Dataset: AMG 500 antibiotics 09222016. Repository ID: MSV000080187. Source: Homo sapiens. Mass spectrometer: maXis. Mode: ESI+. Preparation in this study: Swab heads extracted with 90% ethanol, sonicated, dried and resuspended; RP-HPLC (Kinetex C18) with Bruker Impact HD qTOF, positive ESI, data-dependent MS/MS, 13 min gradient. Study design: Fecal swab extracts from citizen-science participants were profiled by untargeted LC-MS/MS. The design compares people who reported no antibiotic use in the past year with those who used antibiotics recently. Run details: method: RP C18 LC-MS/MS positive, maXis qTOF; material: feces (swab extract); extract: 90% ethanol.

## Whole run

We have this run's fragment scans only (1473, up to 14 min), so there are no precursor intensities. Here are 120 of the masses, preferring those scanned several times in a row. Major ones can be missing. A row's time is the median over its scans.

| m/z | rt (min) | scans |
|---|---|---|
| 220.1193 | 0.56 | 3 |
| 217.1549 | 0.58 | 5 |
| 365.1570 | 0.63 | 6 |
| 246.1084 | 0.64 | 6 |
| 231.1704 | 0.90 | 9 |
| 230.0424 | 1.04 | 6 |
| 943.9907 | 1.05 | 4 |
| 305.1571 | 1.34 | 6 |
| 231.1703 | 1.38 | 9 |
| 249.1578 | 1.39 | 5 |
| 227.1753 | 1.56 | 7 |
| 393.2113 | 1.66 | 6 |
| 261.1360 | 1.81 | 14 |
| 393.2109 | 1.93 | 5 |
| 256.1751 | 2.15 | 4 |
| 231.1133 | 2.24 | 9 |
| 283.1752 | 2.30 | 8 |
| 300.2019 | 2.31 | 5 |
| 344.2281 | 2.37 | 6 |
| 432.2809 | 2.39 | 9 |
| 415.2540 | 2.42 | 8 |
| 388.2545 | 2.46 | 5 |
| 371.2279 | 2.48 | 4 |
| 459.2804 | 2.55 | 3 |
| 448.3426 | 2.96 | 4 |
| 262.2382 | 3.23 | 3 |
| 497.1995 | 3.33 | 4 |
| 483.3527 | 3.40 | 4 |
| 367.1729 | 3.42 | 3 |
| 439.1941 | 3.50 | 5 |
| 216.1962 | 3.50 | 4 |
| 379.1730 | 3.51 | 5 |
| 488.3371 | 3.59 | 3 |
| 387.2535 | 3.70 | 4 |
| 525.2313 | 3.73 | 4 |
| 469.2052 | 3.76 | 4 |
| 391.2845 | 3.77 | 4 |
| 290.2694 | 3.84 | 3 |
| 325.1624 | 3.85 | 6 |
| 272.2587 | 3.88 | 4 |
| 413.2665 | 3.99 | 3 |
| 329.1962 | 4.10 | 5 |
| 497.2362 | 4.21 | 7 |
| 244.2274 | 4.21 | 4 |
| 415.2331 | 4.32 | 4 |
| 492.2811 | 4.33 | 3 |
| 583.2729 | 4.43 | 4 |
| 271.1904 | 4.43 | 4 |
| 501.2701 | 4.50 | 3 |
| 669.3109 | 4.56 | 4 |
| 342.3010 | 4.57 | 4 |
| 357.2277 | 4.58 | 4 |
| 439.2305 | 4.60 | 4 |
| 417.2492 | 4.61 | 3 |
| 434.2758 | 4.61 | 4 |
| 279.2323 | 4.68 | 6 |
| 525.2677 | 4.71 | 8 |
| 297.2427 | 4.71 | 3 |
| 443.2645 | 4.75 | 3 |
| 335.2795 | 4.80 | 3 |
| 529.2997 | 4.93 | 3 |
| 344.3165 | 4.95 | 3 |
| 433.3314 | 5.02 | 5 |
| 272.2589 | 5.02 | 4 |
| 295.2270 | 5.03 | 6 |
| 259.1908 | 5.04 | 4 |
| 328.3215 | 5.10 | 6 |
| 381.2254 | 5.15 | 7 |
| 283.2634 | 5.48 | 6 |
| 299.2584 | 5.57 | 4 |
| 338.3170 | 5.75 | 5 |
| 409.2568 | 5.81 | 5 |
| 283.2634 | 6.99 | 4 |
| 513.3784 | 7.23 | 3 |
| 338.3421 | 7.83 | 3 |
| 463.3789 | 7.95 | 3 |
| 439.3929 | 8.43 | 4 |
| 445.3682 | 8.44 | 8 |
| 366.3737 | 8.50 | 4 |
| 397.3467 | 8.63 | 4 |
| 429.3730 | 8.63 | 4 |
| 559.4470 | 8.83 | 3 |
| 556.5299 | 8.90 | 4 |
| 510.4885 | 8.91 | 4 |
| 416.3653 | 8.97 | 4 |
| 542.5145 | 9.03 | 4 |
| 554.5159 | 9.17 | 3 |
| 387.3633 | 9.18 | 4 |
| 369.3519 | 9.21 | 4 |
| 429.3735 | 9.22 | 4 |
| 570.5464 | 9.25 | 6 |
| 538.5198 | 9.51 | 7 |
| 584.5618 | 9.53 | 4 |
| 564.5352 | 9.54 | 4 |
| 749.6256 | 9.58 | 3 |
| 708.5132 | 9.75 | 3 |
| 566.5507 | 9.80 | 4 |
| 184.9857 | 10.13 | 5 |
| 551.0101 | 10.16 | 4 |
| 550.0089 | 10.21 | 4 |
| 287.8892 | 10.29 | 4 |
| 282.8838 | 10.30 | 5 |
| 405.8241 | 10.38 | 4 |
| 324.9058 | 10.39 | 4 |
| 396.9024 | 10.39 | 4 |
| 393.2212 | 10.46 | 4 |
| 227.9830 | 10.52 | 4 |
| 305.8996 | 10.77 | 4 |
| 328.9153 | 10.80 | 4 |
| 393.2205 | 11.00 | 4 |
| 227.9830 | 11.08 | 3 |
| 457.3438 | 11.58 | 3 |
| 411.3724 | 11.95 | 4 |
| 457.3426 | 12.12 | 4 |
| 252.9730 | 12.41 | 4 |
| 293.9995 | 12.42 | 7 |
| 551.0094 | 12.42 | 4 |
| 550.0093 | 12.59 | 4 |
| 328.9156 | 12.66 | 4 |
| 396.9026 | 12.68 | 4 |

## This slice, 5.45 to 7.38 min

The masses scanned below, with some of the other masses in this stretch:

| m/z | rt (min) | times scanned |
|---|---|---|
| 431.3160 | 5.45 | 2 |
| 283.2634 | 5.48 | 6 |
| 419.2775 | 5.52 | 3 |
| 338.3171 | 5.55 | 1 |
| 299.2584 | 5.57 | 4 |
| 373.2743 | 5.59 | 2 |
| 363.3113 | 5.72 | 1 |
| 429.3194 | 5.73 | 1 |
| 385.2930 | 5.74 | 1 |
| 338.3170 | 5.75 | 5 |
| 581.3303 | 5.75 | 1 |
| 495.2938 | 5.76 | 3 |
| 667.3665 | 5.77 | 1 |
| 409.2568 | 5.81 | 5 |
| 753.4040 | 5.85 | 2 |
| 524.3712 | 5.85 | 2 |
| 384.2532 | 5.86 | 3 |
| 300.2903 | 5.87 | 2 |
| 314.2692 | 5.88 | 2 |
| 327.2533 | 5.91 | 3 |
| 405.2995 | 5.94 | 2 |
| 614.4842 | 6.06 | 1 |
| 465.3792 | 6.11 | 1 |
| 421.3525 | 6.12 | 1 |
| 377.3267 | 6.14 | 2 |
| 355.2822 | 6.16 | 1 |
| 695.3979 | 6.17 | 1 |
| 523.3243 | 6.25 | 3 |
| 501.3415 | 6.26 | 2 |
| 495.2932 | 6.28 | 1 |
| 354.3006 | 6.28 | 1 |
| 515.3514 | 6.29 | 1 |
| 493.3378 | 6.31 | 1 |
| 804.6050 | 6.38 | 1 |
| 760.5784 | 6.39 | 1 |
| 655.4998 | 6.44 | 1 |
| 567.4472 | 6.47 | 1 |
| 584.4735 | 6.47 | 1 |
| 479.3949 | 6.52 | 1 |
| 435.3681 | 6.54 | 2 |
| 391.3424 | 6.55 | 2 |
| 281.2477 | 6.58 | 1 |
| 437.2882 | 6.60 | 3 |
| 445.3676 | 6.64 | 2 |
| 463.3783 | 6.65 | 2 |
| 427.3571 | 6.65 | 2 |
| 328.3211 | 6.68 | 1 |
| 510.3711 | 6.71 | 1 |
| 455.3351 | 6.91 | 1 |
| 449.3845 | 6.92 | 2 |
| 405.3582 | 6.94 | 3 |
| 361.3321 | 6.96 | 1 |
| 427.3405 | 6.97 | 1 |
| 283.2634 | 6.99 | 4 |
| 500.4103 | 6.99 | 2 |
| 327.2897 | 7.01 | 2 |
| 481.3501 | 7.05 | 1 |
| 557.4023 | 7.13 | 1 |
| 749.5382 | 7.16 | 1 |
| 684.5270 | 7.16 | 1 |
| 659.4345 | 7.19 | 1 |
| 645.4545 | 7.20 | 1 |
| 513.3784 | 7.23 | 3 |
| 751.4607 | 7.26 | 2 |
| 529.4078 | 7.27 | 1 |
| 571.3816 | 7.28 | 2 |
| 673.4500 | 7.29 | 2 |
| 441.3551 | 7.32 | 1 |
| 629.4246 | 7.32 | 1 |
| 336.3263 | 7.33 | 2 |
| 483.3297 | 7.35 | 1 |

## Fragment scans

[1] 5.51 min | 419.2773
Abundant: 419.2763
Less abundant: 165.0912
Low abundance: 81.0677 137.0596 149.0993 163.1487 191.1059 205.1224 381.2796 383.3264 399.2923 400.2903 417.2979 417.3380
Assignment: Ion C23H40NaO5+, likely [M+Na]+ of C23H40O5; structure open. Another ion of the same compound would help confirm this. Estimated probability 0.90.
Peak formulas, by exact mass:
  419.2763: C23H40NaO5+ precursor
  205.1224: C13H17O2+
  191.1059: C12H15O2+
  165.0912: C10H13O2+
  163.1487: C12H19+
  137.0596: C8H9O2+

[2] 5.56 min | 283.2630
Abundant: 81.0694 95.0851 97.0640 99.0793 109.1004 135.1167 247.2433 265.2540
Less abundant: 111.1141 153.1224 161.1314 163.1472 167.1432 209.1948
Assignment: The ion is C18H35O2+.

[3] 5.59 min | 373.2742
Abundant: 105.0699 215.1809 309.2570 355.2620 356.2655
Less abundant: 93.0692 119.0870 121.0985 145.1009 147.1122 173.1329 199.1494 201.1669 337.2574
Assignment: The ion is C24H37O3+. Estimated probability 1.00. Class: Steroids and steroid derivatives.
Peak formulas, by exact mass:
  355.2620: C24H35O2+ (H2O lost)
  309.2570: C23H33+ (CH2O2 + H2O lost)
  173.1329: C13H17+
  145.1009: C11H13+
  105.0699: C8H9+
  93.0692: C7H9+

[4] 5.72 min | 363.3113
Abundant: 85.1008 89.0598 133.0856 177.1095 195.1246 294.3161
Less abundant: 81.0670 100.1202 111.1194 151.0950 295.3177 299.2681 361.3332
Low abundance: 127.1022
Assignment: The ion is C20H43O5+. This scan alone may not settle the call.

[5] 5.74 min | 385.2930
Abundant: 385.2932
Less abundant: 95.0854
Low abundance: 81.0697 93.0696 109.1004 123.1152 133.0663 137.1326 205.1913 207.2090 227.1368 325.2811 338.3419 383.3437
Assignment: Small ions: 137.1326 C10H17+, 109.1004 C8H13+, 95.0854 C7H11+, 93.0696 C7H9+, 81.0697 C6H9+. No formula scored well. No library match.

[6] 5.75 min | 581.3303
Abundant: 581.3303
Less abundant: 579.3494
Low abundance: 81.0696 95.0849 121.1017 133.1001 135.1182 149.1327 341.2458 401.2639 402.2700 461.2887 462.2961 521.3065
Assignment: Ion formula probably C29H50NaO10+.

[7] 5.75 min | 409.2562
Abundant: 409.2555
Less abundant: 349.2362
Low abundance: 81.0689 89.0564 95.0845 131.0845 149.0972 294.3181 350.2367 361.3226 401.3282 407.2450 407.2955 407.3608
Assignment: Ion formula probably C21H38NaO6+. Estimated probability 0.57.
Peak formulas, by exact mass:
  409.2555: C21H38NaO6+ precursor
  349.2362: C21H33O4+
  131.0845: C10H11+
  95.0845: C7H11+
  81.0689: C6H9+

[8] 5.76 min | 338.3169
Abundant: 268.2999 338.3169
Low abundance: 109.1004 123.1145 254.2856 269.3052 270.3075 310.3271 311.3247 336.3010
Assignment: Ranked ion formulas (unconfirmed): C20H40N3O+, score 0.53. Top candidate: [M+H]+ of C20H39N3O. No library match.

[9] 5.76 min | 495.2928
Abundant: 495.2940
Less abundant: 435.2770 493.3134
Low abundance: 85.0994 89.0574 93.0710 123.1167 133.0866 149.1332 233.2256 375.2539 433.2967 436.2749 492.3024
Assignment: Ion formula probably C25H44NaO8+.

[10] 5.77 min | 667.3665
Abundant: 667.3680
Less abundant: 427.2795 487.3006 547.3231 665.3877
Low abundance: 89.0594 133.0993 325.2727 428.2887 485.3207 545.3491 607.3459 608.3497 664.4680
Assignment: Losses from the precursor: C6H12O6 to 487.3006. Small ions: 89.0594 C4H9O2+. No formula scored well. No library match.

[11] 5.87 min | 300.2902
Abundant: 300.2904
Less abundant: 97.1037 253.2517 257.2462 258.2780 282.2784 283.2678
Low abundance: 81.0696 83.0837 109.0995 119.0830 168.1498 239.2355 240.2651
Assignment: The ion is C18H38NO2+.

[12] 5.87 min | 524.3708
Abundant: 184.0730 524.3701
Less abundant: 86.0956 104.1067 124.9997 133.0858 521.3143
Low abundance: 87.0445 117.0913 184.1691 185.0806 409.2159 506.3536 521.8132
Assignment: Lipid: LPC 18:0 (C26H54NO7P, [M+H]+).
Peak formulas, by exact mass:
  524.3701: C26H55NO7P+ precursor
  185.0806: C9H13O4+
  184.1691: C11H22NO+
  184.0730: C5H15NO4P+
  124.9997: C2H6O4P+
  117.0913: C6H13O2+
  104.1067: C5H14NO+
  87.0445: C4H7O2+
  86.0956: C5H12N+

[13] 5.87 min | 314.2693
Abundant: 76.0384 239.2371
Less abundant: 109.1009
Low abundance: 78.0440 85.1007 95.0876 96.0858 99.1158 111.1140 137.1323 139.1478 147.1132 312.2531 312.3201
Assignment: Tentatively N-palmitoylglycine, CCCCCCCCCCCCCCCC(=O)NCC(=O)O or a related isomer (C18H35NO3, [M+H]+). Estimated probability 0.58. Class: Carboxylic acids and derivatives.
Peak formulas, by exact mass:
  239.2371: C16H31O+ (C2H5NO2 lost)
  139.1478: C10H19+
  137.1323: C10H17+
  109.1009: C8H13+
  99.1158: C7H15+
  85.1007: C6H13+
  76.0384: C2H6NO2+

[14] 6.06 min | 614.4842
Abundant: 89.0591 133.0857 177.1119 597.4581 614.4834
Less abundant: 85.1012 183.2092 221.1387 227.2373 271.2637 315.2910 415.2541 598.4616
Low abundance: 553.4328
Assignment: The ion is C31H68NO10+. Estimated probability 0.98. Class: Organooxygen compounds.
Peak formulas, by exact mass:
  614.4834: C31H68NO10+ precursor
  415.2541: C18H39O10+
  315.2910: C22H37N+•
  227.2373: C15H31O+
  221.1387: C10H21O5+
  177.1119: C8H17O4+
  133.0857: C6H13O3+
  89.0591: C4H9O2+
  85.1012: C6H13+

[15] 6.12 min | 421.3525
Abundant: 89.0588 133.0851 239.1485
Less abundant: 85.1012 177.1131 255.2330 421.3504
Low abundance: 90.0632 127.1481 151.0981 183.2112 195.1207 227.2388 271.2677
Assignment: Ion C23H49O6+, likely [M+H]+ of C23H48O6; structure open. Estimated probability 0.93. Class: Organooxygen compounds.
Ranked candidates for C23H48O6 [M+H]+:
  2-[2-[2-[2-(2-tridecoxyethoxy)ethoxy]ethoxy]ethoxy]ethanol, CCCCCCCCCCCCCOCCOCCOCCOCCOCCO: 46%
  CC(C)CC(C)CC(C)CC(C)COCCOCCOCCOCCOCCO: 4%
  CC(C)CC(C)CCCC(C)CCOCCOCCOCCOCCOCCO: 3%
  something else: 47%
Peak formulas, by exact mass:
  421.3504: C23H49O6+ precursor
  239.1485: C10H23O6+
  183.2112: C13H27+
  127.1481: C9H19+
  85.1012: C6H13+

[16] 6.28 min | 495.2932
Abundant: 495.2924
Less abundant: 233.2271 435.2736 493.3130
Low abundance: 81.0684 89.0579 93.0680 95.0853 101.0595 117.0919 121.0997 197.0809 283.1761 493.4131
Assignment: Ion formula probably C25H44NaO8+. This scan alone may not settle the call.

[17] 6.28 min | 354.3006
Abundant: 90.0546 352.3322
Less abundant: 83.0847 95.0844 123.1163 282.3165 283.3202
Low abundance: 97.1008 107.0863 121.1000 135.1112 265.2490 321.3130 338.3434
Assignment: Tentatively the lipid FA 18:1 amide of alanine (C21H39NO3, [M+H]+). Estimated probability 0.58.
Peak formulas, by exact mass:
  123.1163: C9H15+
  121.1000: C9H13+
  97.1008: C7H13+
  95.0844: C7H11+
  90.0546: C3H8NO2+
  83.0847: C6H11+

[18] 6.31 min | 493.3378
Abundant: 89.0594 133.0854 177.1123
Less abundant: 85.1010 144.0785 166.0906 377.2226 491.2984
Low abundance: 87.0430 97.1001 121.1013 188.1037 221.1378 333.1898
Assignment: Small ions: 133.0854 C6H13O3+, 121.1013 C9H13+, 89.0594 C4H9O2+, 85.1010 C6H13+. No formula scored well. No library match.

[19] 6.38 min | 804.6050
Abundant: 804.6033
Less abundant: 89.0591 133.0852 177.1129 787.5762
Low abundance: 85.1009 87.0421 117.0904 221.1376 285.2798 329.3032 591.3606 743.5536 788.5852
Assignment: Ion C40H86NO14+, likely [M+NH4]+ of C40H82O14; structure open. Estimated probability 0.76.
Ranked candidates for C40H82O14 [M+NH4]+:
  CCCCCCCCCCCCCCOCCOCCOCCOCCOCCOCCOCCOCCOCCOCCOCCOCCOCCO: 40%
  something else: 60%
Peak formulas, by exact mass:
  804.6033: C40H86NO14+ precursor
  787.5762: C40H83O14+ (NH3 lost)
  221.1376: C10H21O5+
  133.0852: C6H13O3+
  117.0904: C6H13O2+
  89.0591: C4H9O2+
  85.1009: C6H13+

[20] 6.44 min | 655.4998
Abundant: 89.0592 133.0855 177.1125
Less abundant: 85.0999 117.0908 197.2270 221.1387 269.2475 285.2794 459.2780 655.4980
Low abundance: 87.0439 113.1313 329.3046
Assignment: Ion C34H71O11+, likely [M+H]+ of C34H70O11; structure open. Estimated probability 0.96. Class: Organooxygen compounds.
Ranked candidates for C34H70O11 [M+H]+:
  CCCCCCCCCCCCCCOCCOCCOCCOCCOCCOCCOCCOCCOCCOCCO: 47%
  something else: 53%
Peak formulas, by exact mass:
  655.4980: C34H71O11+ precursor
  459.2780: C20H43O11+
  329.3046: C20H41O3+
  269.2475: C17H33O2+
  221.1387: C10H21O5+
  177.1125: C8H17O4+
  133.0855: C6H13O3+
  117.0908: C6H13O2+
  113.1313: C8H17+
  89.0592: C4H9O2+
  87.0439: C4H7O2+

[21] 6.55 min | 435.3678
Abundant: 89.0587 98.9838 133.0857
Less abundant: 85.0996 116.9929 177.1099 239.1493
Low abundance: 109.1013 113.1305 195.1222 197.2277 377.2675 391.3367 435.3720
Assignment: The ion is C24H51O6+. This scan alone may not settle the call.

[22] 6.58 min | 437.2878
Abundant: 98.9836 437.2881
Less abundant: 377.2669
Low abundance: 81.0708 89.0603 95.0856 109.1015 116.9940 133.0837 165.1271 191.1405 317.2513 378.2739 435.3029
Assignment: Ion C23H42NaO6+, likely [M+Na]+ of C23H42O6; structure open. Estimated probability 0.97.
Ranked candidates for C23H42O6 [M+Na]+:
  CCCCCCCCCCCCCCC(OC(C)=O)C(COC(C)=O)OC(C)=O (in silico): 7%
  methyl 9,10-diacetyloxyoctadecanoate, CCCCCCCCC(OC(C)=O)C(CCCCCCCC(=O)OC)OC(C)=O: 5%
  CCCCCCCCCCCCCC(CC(COC(C)=O)OC(C)=O)OC(C)=O (in silico): 3%
  something else: 85%
Peak formulas, by exact mass:
  437.2881: C23H42NaO6+ precursor
  377.2669: C23H37O4+
  95.0856: C7H11+

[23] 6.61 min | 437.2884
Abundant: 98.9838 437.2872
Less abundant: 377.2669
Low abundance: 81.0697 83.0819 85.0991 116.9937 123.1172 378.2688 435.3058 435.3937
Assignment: Ion C23H42NaO6+, likely [M+Na]+ of C23H42O6; structure open. Estimated probability 0.95.
Ranked candidates for C23H42O6 [M+Na]+:
  CCCCCCCCCCCCCCC(OC(C)=O)C(COC(C)=O)OC(C)=O (in silico): 7%
  methyl 9,10-diacetyloxyoctadecanoate, CCCCCCCCC(OC(C)=O)C(CCCCCCCC(=O)OC)OC(C)=O: 5%
  CCCCCCCCCCCCCC(CC(COC(C)=O)OC(C)=O)OC(C)=O (in silico): 3%
  something else: 85%
Peak formulas, by exact mass:
  437.2872: C23H42NaO6+ precursor
  377.2669: C23H37O4+

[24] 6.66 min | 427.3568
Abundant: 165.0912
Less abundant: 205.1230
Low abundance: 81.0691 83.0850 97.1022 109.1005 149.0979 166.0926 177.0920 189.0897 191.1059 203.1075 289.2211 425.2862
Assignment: The ion is C29H47O2+. Estimated probability 0.94. Class: Prenol lipids.
Ranked candidates for C29H46O2 [M+H]+:
  CC(C)=CCCC(C)=CCCC(C)CCCC1(C)CCc2c(C)c(O)c(C)c(C)c2O1: 28%
  something else: 72%
Peak formulas, by exact mass:
  191.1059: C12H15O2+
  189.0897: C12H13O2+
  165.0912: C10H13O2+
  109.1005: C8H13+
  83.0850: C6H11+
  81.0691: C6H9+

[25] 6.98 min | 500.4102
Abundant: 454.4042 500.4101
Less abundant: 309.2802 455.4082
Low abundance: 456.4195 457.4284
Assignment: Losses from the precursor: CO2 to 456.4195, CH2O2 to 454.4042. No formula scored well. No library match.

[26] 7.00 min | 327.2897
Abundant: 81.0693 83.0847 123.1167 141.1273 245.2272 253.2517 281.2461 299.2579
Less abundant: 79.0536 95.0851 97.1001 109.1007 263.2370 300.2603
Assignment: Ion C20H39O3+, likely [M+H]+ of C20H38O3; structure open. Estimated probability 0.96.
Ranked candidates for C20H38O3 [M+H]+:
  ethyl 10-oxooctadecanoate, CCCCCCCCC(=O)CCCCCCCCC(=O)OCC: 25%
  something else: 75%
Peak formulas, by exact mass:
  299.2579: C18H35O3+ (C2H4 lost)
  281.2461: C18H33O2+ (C2H6O lost)
  263.2370: C18H31O+
  253.2517: C17H33O+ (C3H6O2 lost)
  141.1273: C9H17O+
  123.1167: C9H15+
  109.1007: C8H13+
  97.1001: C7H13+
  95.0851: C7H11+
  83.0847: C6H11+
  81.0693: C6H9+
  79.0536: C6H7+

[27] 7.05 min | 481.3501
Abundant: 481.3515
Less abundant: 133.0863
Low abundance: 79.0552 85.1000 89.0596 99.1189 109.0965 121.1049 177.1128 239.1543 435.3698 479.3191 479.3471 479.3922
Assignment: Small ions: 89.0596 C4H9O2+. No formula scored well. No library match.

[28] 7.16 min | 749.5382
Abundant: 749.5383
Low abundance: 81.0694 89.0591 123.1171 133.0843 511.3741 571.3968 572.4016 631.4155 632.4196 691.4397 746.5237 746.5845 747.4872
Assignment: Small ions: 123.1171 C9H15+, 89.0591 C4H9O2+, 81.0694 C6H9+. No formula scored well. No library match.

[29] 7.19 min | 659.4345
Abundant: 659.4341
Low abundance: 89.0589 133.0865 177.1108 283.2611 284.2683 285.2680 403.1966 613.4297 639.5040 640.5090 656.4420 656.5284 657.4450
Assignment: Ion formula probably C33H64NaO11+. Another ion of the same compound would help confirm this.

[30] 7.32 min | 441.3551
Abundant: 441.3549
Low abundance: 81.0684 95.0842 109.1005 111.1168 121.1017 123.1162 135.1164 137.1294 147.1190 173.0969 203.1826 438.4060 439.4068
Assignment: The ion is C24H50NaO5+. Another ion of the same compound would help confirm this.

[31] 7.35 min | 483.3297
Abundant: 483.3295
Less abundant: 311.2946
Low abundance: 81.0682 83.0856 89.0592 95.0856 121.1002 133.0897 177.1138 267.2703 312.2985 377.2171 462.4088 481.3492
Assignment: Small ions: 95.0856 C7H11+, 89.0592 C4H9O2+, 83.0856 C6H11+. Ranked ion formulas (unconfirmed): C31H47O2S+, score 0.10. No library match.

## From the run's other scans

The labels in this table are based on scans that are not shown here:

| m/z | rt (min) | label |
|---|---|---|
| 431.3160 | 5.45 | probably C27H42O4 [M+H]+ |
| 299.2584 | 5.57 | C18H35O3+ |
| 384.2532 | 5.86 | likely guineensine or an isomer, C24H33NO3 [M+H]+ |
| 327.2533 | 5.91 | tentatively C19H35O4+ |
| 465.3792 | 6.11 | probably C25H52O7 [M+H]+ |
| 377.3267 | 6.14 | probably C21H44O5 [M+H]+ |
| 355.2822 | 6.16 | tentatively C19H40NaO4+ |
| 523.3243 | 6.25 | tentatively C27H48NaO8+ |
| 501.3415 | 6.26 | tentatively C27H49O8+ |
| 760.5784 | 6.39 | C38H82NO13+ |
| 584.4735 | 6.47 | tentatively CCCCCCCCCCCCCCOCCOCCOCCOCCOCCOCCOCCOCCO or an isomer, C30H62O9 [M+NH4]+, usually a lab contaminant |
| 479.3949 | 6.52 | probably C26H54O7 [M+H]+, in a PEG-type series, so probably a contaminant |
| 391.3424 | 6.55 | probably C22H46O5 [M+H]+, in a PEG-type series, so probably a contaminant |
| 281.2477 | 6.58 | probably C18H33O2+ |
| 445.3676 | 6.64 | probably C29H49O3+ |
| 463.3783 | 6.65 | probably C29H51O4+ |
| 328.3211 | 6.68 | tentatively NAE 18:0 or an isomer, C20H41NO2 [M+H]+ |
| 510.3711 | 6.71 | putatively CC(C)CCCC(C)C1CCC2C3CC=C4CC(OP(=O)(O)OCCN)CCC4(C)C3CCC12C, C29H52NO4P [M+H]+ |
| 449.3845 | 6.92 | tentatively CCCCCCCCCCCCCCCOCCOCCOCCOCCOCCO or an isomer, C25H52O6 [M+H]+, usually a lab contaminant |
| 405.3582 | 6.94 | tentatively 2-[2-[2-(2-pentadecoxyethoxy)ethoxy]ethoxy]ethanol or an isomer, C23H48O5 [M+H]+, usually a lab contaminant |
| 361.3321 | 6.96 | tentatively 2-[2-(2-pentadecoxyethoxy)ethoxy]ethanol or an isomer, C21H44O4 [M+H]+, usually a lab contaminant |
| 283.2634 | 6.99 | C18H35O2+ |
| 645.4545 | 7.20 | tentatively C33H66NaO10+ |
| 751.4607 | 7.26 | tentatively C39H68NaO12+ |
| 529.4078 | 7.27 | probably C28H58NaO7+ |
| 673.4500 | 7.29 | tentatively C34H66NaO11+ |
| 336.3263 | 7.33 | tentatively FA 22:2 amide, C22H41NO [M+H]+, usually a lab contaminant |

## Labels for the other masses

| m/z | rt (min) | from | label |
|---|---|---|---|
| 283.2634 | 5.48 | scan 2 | probably C18H35O2+ |
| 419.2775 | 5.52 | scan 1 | probably C23H40O5 [M+Na]+ |
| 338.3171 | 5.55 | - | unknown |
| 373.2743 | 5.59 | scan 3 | C24H37O3+ |
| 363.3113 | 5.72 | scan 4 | probably C20H43O5+ |
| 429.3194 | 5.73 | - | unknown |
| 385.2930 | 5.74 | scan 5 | unknown |
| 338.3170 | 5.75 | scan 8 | unknown |
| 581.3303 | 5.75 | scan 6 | tentatively C29H50NaO10+ |
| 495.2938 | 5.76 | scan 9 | tentatively C25H44NaO8+ |
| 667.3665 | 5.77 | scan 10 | unknown |
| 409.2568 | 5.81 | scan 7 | tentatively C21H38NaO6+ |
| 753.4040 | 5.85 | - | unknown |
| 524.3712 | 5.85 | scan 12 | LPC 18:0, C26H54NO7P [M+H]+ |
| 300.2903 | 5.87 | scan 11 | probably C18H38NO2+ |
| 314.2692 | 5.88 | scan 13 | tentatively N-palmitoylglycine or an isomer, C18H35NO3 [M+H]+ |
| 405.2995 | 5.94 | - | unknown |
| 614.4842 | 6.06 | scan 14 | C31H68NO10+ |
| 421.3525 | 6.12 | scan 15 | probably C23H48O6 [M+H]+ |
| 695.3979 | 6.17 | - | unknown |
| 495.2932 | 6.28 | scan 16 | tentatively C25H44NaO8+ |
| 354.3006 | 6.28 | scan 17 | tentatively FA 18:1 amide of alanine, C21H39NO3 [M+H]+ |
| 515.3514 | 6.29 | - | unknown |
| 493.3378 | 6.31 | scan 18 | unknown |
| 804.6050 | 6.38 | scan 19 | probably C40H82O14 [M+NH4]+ |
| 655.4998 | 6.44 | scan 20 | probably C34H70O11 [M+H]+, in a PEG-type series, so probably a contaminant |
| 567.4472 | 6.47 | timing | probably [M+H]+ of the molecule that gives 584.4735 (tentatively CCCCCCCCCCCCCCOCCOCCOCCOCCOCCOCCOCCOCCO or an isomer), usually a lab contaminant |
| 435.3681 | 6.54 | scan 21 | probably C24H51O6+, in a PEG-type series, so probably a contaminant |
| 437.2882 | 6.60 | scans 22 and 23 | probably C23H42O6 [M+Na]+ |
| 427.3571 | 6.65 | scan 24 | C29H47O2+ |
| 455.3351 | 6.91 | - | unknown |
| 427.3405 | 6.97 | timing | probably [M+Na]+ of the molecule that gives 405.3582 (C23H48O5), usually a lab contaminant |
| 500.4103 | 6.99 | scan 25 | unknown |
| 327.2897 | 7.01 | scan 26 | probably C20H38O3 [M+H]+ |
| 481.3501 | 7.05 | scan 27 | unknown |
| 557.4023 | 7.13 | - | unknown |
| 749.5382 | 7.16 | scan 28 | unknown |
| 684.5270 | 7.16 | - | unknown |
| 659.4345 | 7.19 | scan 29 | tentatively C33H64NaO11+ |
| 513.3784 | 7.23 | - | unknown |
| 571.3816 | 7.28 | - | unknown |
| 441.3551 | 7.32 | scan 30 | probably C24H50NaO5+ |
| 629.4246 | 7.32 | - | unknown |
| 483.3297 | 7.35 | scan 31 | unknown |

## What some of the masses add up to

- At 6.47 min, 2 masses probably come from one molecule, tentatively CCCCCCCCCCCCCCOCCOCCOCCOCCOCCOCCOCCOCCO or an isomer (C30H62O9), usually a lab contaminant: 584.4735 [M+NH4]+ and 567.4472 [M+H]+.
- At 6.94 min, 2 masses probably come from one molecule, tentatively 2-[2-[2-(2-pentadecoxyethoxy)ethoxy]ethoxy]ethanol or an isomer (C23H48O5), usually a lab contaminant: 405.3582 [M+H]+ and 427.3405 [M+Na]+.